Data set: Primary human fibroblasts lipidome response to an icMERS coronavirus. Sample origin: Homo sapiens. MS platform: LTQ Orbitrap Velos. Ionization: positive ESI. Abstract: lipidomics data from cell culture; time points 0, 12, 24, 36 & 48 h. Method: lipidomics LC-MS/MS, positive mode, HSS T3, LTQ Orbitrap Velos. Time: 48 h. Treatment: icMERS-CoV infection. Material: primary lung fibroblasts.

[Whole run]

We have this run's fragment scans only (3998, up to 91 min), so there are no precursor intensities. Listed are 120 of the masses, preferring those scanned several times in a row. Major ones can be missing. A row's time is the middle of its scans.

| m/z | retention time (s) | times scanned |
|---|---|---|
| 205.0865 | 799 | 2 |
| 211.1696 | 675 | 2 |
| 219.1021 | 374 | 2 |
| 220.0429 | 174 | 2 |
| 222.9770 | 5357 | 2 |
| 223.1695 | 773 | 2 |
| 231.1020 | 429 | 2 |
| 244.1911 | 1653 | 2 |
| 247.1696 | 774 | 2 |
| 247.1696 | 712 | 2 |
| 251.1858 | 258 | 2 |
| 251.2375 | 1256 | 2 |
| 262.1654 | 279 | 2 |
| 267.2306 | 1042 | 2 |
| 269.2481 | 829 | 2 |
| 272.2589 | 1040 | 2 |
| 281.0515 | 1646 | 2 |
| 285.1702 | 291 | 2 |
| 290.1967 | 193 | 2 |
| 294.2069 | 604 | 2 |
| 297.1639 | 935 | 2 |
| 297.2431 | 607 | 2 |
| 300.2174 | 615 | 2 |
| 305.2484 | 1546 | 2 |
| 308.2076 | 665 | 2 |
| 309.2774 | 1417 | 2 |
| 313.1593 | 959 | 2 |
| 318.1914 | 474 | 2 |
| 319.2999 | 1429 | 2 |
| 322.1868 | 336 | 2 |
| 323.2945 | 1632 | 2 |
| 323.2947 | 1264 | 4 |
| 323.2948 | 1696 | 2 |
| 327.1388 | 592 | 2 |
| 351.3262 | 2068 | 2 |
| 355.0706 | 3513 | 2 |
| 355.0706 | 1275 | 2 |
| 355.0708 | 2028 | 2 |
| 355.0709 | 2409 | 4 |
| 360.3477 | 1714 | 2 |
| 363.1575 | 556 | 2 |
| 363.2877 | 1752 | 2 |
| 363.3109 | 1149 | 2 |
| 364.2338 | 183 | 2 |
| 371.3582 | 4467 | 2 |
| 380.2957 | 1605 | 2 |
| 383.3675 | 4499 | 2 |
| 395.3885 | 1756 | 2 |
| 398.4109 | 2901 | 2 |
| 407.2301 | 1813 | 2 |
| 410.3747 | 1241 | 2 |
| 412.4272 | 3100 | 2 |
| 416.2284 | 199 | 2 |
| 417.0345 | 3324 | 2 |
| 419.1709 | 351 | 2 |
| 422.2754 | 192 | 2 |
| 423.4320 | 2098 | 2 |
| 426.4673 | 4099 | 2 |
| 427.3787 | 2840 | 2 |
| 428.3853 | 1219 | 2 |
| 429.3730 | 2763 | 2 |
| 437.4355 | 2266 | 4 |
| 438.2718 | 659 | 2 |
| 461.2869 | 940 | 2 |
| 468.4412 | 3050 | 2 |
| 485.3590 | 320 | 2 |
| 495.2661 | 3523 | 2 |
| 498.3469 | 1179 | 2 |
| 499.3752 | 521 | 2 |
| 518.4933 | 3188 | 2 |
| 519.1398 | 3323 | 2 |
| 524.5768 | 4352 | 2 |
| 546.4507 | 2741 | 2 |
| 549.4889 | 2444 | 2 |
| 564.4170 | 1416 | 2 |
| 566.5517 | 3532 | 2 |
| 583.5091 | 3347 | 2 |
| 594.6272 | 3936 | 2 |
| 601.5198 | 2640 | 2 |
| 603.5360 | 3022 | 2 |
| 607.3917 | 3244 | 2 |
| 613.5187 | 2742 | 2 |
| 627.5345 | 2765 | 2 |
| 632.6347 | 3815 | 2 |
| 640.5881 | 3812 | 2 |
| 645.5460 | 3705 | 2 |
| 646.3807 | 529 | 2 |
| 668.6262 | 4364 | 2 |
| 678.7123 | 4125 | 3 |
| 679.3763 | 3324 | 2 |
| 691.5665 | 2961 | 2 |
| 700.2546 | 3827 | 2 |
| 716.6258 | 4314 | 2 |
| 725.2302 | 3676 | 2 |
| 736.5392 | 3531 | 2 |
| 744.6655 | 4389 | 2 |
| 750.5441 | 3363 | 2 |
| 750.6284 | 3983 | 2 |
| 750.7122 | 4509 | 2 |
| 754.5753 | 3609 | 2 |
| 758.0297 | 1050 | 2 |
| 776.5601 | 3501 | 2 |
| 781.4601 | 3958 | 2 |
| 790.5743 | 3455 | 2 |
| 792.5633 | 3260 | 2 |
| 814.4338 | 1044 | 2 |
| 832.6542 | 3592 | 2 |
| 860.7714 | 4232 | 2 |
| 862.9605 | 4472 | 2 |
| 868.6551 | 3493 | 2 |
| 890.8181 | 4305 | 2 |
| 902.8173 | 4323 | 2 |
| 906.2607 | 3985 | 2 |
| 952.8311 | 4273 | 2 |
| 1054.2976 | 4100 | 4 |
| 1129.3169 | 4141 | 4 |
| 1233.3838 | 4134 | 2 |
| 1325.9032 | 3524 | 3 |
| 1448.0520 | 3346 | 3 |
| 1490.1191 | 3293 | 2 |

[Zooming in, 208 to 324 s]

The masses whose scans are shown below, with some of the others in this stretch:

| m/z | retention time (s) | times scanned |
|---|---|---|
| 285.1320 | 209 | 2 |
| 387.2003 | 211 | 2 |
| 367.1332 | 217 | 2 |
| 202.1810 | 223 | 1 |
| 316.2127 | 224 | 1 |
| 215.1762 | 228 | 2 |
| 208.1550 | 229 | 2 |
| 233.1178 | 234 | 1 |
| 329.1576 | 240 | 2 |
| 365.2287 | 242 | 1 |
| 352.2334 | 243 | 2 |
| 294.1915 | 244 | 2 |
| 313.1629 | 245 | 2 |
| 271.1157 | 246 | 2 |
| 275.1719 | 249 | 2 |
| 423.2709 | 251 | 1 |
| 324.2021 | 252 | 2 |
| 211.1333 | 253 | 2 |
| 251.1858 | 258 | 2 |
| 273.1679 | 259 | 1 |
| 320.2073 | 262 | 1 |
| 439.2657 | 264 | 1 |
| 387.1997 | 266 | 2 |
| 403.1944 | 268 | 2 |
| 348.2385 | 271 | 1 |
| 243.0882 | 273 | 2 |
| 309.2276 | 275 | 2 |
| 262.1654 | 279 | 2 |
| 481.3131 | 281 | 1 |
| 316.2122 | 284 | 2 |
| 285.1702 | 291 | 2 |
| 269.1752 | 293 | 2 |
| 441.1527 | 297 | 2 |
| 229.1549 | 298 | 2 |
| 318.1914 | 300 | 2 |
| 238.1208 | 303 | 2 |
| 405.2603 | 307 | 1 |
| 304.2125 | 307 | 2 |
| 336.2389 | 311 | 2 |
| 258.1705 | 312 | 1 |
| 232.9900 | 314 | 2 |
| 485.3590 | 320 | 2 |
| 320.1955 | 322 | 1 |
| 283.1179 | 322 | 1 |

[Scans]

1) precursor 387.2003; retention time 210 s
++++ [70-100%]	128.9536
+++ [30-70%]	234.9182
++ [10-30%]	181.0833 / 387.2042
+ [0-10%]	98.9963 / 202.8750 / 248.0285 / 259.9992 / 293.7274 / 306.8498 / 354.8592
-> Tentative composition C17H32NaO8+. This scan alone may not settle the call. Much of the strong signal is not assigned to this ion.

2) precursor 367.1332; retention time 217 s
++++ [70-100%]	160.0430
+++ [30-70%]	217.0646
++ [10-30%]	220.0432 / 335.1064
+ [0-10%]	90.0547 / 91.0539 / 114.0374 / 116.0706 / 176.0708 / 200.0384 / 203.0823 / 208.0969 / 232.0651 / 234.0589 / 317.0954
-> [M+H]+ of C17H22N2O5S, probably COC(=O)C(NC(=O)Cc1ccccc1)C1NC(C(=O)O)C(C)(C)S1. Estimated probability 0.72. Likely class: Carboxylic acids and derivatives.
Peak formulas, by exact mass:
335.1064: C16H19N2O4S+ loss of CH4O
317.0954: C16H17N2O3S+
234.0589: C12H12NO2S+ loss of C5H11NO3
232.0651: C9H14NO4S+ from *C(C(=O)OC)C1NC(C(=O)O)C(C)(C)S1
220.0432: C11H10NO2S+ loss of C6H13NO3
208.0969: C11H14NO3+ from *C(NC(=O)Cc1ccccc1)C(=O)OC
203.0823: C11H11N2O2+ loss of C6H12O3S
200.0384: C8H10NO3S+ loss of C9H13NO2
176.0708: C10H10NO2+ loss of C7H13NO3S
160.0430: C6H10NO2S+ from *C1NC(C(=O)O)C(C)(C)S1
116.0706: C5H10NO2+
90.0547: C3H8NO2+
Candidates for C17H22N2O5S [M+H]+, with the chance of each:
COC(=O)C(NC(=O)Cc1ccccc1)C1NC(C(=O)O)C(C)(C)S1, p=0.72
other, p=0.28

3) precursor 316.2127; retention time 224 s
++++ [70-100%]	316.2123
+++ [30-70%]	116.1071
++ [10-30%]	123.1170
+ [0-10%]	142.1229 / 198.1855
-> C16H30NO5+; most likely C16H29NO5 as [M+H]+. No structure assigned. Estimated probability 0.99.
Peak formulas, by exact mass:
316.2123: precursor
142.1229: C8H16NO+ loss of C8H14O4
123.1170: C9H15+ loss of C7H15NO5
116.1071: C6H14NO+
Candidates for C16H29NO5 [M+H]+, with the chance of each:
CCCON1C(C)(C)CC(OC(=O)CCC(=O)O)CC1(C)C, p=0.07
COCCN1C(C)(C)CC(OC(=O)CCC(=O)O)CC1(C)C (in silico), p=0.06
other, p=0.87

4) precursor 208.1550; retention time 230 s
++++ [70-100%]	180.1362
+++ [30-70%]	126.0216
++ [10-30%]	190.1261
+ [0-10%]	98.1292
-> Tentative composition C9H22NO4+. This scan alone may not settle the call.

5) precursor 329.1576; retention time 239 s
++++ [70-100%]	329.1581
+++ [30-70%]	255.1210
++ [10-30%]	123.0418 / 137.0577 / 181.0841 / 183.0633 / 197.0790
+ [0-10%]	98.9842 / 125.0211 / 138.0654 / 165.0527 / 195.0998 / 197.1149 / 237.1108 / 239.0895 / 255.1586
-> Tentative formulas, best first: C14H26NaO7+ 0.19.

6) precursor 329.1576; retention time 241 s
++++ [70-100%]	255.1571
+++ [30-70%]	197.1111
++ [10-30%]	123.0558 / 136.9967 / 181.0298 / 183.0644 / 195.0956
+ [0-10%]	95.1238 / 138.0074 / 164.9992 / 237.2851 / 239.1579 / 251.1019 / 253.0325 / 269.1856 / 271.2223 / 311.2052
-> Mass differences fit C2H2O3 to 255.1571. Small ions: 123.0558 C6H7N2O+.

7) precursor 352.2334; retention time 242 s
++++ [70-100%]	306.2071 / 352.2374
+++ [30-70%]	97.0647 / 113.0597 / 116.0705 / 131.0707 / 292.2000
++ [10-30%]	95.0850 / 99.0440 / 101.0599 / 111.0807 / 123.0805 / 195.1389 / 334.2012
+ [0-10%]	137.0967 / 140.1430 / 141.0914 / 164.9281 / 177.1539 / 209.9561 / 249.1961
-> Small ions: 141.0914 C8H13O2+, 140.1430 C9H18N+, 137.0967 C9H13O+, 131.0707 C6H11O3+, 123.0805 C8H11O+, 116.0705 C5H10NO2+, 113.0597 C6H9O2+, 111.0807 C7H11O+, 101.0599 C5H9O2+, 99.0440 C5H7O2+, 97.0647 C6H9O+, 95.0850 C7H11+.

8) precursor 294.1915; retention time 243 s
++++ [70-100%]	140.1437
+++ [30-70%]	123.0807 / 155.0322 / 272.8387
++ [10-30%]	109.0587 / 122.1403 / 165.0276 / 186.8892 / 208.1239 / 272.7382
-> Small ions: 140.1437 C9H18N+.

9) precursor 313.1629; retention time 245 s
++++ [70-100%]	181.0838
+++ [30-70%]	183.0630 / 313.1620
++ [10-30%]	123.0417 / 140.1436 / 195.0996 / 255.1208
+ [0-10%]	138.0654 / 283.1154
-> C14H26NaO6+; most likely C14H26O6 as [M+Na]+. No structure assigned. Estimated probability 0.88.
Peak formulas, by exact mass:
313.1620: precursor
255.1208: C11H20NaO5+ loss of C3H6O
195.0996: C9H16NaO3+ loss of C5H10O3
183.0630: C7H12NaO4+ loss of C7H14O2
181.0838: C8H14NaO3+ loss of C6H12O3
123.0417: C5H8NaO2+ loss of C9H18O4

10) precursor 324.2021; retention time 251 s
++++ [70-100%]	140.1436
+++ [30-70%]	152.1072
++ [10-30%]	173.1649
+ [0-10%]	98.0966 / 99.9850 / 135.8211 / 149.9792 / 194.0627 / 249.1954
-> Small ions: 173.1649 C9H21N2O+, 140.1436 C9H18N+, 98.0966 C6H12N+. Tentative formulas, best first: C14H30NO7+ 0.48.

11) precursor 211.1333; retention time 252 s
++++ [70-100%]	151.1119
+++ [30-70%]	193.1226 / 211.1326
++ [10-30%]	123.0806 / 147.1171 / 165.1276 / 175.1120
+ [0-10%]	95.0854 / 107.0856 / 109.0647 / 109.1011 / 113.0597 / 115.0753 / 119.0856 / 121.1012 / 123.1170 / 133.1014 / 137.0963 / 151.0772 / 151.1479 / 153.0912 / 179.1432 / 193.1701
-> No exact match. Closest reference: Methyl jasmonate, CCC=CCC1C(=O)CCC1CC(=O)OC ([M+H]+ 225.1485), shifted by -14.0157 (-CH2). Ion C12H19O3+, neutral C12H18O3. The scaffold is a hypothesis.
Peak formulas, by exact mass:
211.1326: precursor
193.1226: C12H17O2+ loss of H2O
175.1120: C12H15O+ loss of 2 H2O
165.1276: C11H17O+ loss of CH2O2
151.1119: C10H15O+ loss of C2H4O2
147.1171: C11H15+ loss of CH2O2 + H2O
137.0963: C9H13O+ loss of C3H6O2
133.1014: C10H13+ loss of C2H6O3
123.1170: C9H15+ loss of C3H4O3
123.0806: C8H11O+ loss of C4H8O2
121.1012: C9H13+ loss of C3H6O3
119.0856: C9H11+ loss of C3H8O3
109.1011: C8H13+ loss of C4H6O3
109.0647: C7H9O+ loss of C5H10O2
107.0856: C8H11+ loss of C4H8O3
95.0854: C7H11+ loss of C5H8O3

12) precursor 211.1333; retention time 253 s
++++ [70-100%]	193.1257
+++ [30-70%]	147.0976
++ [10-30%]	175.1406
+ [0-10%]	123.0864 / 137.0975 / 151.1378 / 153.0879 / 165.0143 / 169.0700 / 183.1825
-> The ion is C12H19O3+. This scan alone may not settle the call.

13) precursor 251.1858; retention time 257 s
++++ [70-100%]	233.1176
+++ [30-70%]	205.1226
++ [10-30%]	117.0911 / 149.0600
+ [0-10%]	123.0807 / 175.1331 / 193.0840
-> Tentative composition C12H27O5+. Much of the strong signal is not assigned to this ion.

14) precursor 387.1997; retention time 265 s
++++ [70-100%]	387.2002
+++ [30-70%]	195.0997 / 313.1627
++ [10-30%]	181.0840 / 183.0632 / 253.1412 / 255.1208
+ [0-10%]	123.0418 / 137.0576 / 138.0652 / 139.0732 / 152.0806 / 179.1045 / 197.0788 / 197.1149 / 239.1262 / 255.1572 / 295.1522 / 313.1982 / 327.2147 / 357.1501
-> C17H32NaO8+; most likely C17H32O8 as [M+Na]+. No structure assigned. Estimated probability 0.86.
Peak formulas, by exact mass:
387.2002: precursor
313.1982: C15H30NaO5+ loss of C2H2O3
313.1627: C14H26NaO6+ loss of C3H6O2
295.1522: C14H24NaO5+ loss of C3H8O3
255.1572: C12H24NaO4+ loss of C5H8O4
255.1208: C11H20NaO5+ loss of C6H12O3
253.1412: C12H22NaO4+ loss of C5H10O4
239.1262: C11H20NaO4+ loss of C6H12O4
197.1149: C9H18NaO3+ loss of C8H14O5
197.0788: C8H14NaO4+ loss of C9H18O4
195.0997: C9H16NaO3+ loss of C8H16O5
183.0632: C7H12NaO4+
181.0840: C8H14NaO3+
179.1045: C9H16NaO2+
139.0732: C6H12NaO2+
137.0576: C6H10NaO2+
123.0418: C5H8NaO2+

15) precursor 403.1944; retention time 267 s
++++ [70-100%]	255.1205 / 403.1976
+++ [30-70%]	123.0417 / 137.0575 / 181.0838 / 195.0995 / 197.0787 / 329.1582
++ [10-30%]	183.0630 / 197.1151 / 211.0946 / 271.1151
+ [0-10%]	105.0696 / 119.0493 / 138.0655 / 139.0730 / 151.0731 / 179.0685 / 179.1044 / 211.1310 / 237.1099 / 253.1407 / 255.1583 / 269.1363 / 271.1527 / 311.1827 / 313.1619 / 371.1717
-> Mass differences fit C5H8O4 to 271.1527. Small ions: 105.0696 C8H9+.

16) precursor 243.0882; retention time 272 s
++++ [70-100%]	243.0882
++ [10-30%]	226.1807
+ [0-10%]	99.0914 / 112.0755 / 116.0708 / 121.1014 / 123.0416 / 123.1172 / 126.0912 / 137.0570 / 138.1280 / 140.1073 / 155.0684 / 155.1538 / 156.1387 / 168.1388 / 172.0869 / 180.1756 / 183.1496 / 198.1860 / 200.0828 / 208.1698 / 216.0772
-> Mass differences fit HCN to 216.0772. Small ions: 172.0869 C10H10N3+, 140.1073 C8H14NO+, 138.1280 C9H16N+, 123.1172 C9H15+, 121.1014 C9H13+, 116.0708 C5H10NO2+, 99.0914 C5H11N2+.

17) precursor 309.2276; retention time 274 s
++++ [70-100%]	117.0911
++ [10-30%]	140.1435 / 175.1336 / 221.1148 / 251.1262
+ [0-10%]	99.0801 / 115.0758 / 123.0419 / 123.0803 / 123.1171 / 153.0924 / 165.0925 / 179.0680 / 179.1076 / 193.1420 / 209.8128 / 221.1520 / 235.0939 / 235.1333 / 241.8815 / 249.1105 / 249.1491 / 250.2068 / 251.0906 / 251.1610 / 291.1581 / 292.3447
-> [M+H]+ of C15H32O6; a weak lead is PPG (5), CC(O)COC(C)COC(C)COC(C)COC(C)CO or something close to it. Estimated probability 0.52.
Peak formulas, by exact mass:
175.1336: C9H19O3+ loss of C6H14O3
123.0803: C8H11O+
117.0911: C6H13O2+ loss of C9H20O4
115.0758: C6H11O2+
99.0801: C6H11O+
Candidates for C15H32O6 [M+H]+, with the chance of each:
PPG (5), CC(O)COC(C)COC(C)COC(C)COC(C)CO, p=0.14
OCCCOCCCOCCCOCCCOCCCO, p=0.11
COC(C)COCC(C)OCCOC(C)COCC(C)O, p=0.04
other, p=0.71

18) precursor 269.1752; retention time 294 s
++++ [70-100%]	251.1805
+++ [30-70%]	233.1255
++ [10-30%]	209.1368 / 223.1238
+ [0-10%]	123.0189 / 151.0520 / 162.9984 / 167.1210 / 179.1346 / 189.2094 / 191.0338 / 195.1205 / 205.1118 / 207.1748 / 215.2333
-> The ion is C15H25O4+. This scan alone may not settle the call. Much of the strong signal is not assigned to this ion.

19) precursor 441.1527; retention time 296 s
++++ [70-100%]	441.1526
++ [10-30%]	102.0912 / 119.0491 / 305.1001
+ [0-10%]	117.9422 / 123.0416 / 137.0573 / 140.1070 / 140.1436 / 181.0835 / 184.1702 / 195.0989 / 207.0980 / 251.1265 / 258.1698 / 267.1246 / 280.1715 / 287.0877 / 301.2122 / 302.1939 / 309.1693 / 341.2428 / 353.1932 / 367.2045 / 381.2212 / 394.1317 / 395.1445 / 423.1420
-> Tentative composition C22H26NaO8+.

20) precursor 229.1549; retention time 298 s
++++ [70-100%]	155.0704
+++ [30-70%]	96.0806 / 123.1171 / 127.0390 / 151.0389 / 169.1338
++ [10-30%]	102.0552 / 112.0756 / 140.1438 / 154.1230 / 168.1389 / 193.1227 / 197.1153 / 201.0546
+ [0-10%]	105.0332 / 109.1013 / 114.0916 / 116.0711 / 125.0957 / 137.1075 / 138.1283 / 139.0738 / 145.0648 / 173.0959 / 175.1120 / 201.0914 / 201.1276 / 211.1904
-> C11H21N2O3+; most likely C11H20N2O3 as [M+H]+. No structure assigned. This scan alone may not settle the call. Estimated probability 0.81.
Peak formulas, by exact mass:
169.1338: C9H17N2O+ loss of C2H4O2
168.1389: C10H18NO+ loss of CH3NO2
155.0704: C8H11O3+ loss of C3H10N2
154.1230: C9H16NO+ loss of C2H5NO2
140.1438: C9H18N+ loss of C2H3NO3
138.1283: C9H16N+ loss of C2H5NO3
137.1075: C8H13N2+ loss of C3H8O3
127.0390: C6H7O3+ loss of C5H14N2
125.0957: C8H13O+ loss of C3H8N2O2
123.1171: C9H15+ loss of C2H6N2O3
116.0711: C5H10NO2+ loss of C6H11NO
114.0916: C6H12NO+ loss of C5H9NO2
112.0756: C6H10NO+ loss of C5H11NO2
109.1013: C8H13+ loss of C3H8N2O3
105.0332: C7H5O+
102.0552: C4H8NO2+ loss of C7H13NO
96.0806: C6H10N+ loss of C5H11NO3

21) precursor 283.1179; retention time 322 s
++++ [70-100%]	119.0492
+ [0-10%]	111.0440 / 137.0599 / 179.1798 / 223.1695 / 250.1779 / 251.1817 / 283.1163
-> C14H19O6+; most likely C14H18O6 as [M+H]+. No structure assigned. Estimated probability 0.94.
Peak formulas, by exact mass:
283.1163: precursor
137.0599: C8H9O2+ loss of C6H10O4
119.0492: C8H7O+ loss of C6H12O5

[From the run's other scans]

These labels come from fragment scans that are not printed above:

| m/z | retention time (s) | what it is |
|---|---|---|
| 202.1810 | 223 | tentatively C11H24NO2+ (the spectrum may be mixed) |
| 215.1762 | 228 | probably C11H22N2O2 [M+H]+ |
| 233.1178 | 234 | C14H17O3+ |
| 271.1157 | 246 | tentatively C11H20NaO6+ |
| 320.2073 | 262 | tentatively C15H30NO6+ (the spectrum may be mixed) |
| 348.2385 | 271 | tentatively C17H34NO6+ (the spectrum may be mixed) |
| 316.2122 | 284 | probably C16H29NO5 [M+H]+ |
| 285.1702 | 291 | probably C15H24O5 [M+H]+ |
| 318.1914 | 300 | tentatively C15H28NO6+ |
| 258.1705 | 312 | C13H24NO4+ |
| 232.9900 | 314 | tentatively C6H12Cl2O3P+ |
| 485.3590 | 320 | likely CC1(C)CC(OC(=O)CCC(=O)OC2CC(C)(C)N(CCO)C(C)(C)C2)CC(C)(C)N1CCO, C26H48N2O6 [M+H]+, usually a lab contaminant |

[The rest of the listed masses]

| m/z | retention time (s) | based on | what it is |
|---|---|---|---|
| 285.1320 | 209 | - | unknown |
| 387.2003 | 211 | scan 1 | tentatively C17H32NaO8+ (the spectrum may be mixed) |
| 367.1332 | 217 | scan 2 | likely COC(=O)C(NC(=O)Cc1ccccc1)C1NC(C(=O)O)C(C)(C)S1, C17H22N2O5S [M+H]+ |
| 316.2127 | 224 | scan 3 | probably C16H29NO5 [M+H]+ |
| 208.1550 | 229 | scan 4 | tentatively C9H22NO4+ |
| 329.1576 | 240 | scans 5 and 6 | unknown |
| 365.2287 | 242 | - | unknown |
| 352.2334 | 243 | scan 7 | unknown |
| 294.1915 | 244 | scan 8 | unknown |
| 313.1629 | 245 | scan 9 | probably C14H26O6 [M+Na]+ |
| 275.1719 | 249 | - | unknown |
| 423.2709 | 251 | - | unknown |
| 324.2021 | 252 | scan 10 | unknown |
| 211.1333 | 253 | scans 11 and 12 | probably C12H18O3 [M+H]+ |
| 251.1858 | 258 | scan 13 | tentatively C12H27O5+ (the spectrum may be mixed) |
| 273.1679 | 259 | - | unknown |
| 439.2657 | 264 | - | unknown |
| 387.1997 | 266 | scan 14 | probably C17H32O8 [M+Na]+ |
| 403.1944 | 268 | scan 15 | unknown |
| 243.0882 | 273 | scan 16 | unknown |
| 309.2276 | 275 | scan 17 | tentatively PPG (5) or an isomer, C15H32O6 [M+H]+, usually a lab contaminant |
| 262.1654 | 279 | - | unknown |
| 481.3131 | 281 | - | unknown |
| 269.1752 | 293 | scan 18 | probably C15H25O4+ (the spectrum may be mixed) |
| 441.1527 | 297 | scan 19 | tentatively C22H26NaO8+ |
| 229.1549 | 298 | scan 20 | probably C11H20N2O3 [M+H]+ |
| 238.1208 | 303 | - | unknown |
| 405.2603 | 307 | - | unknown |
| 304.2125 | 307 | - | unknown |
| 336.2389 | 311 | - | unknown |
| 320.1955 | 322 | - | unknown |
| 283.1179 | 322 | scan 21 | probably C14H18O6 [M+H]+ |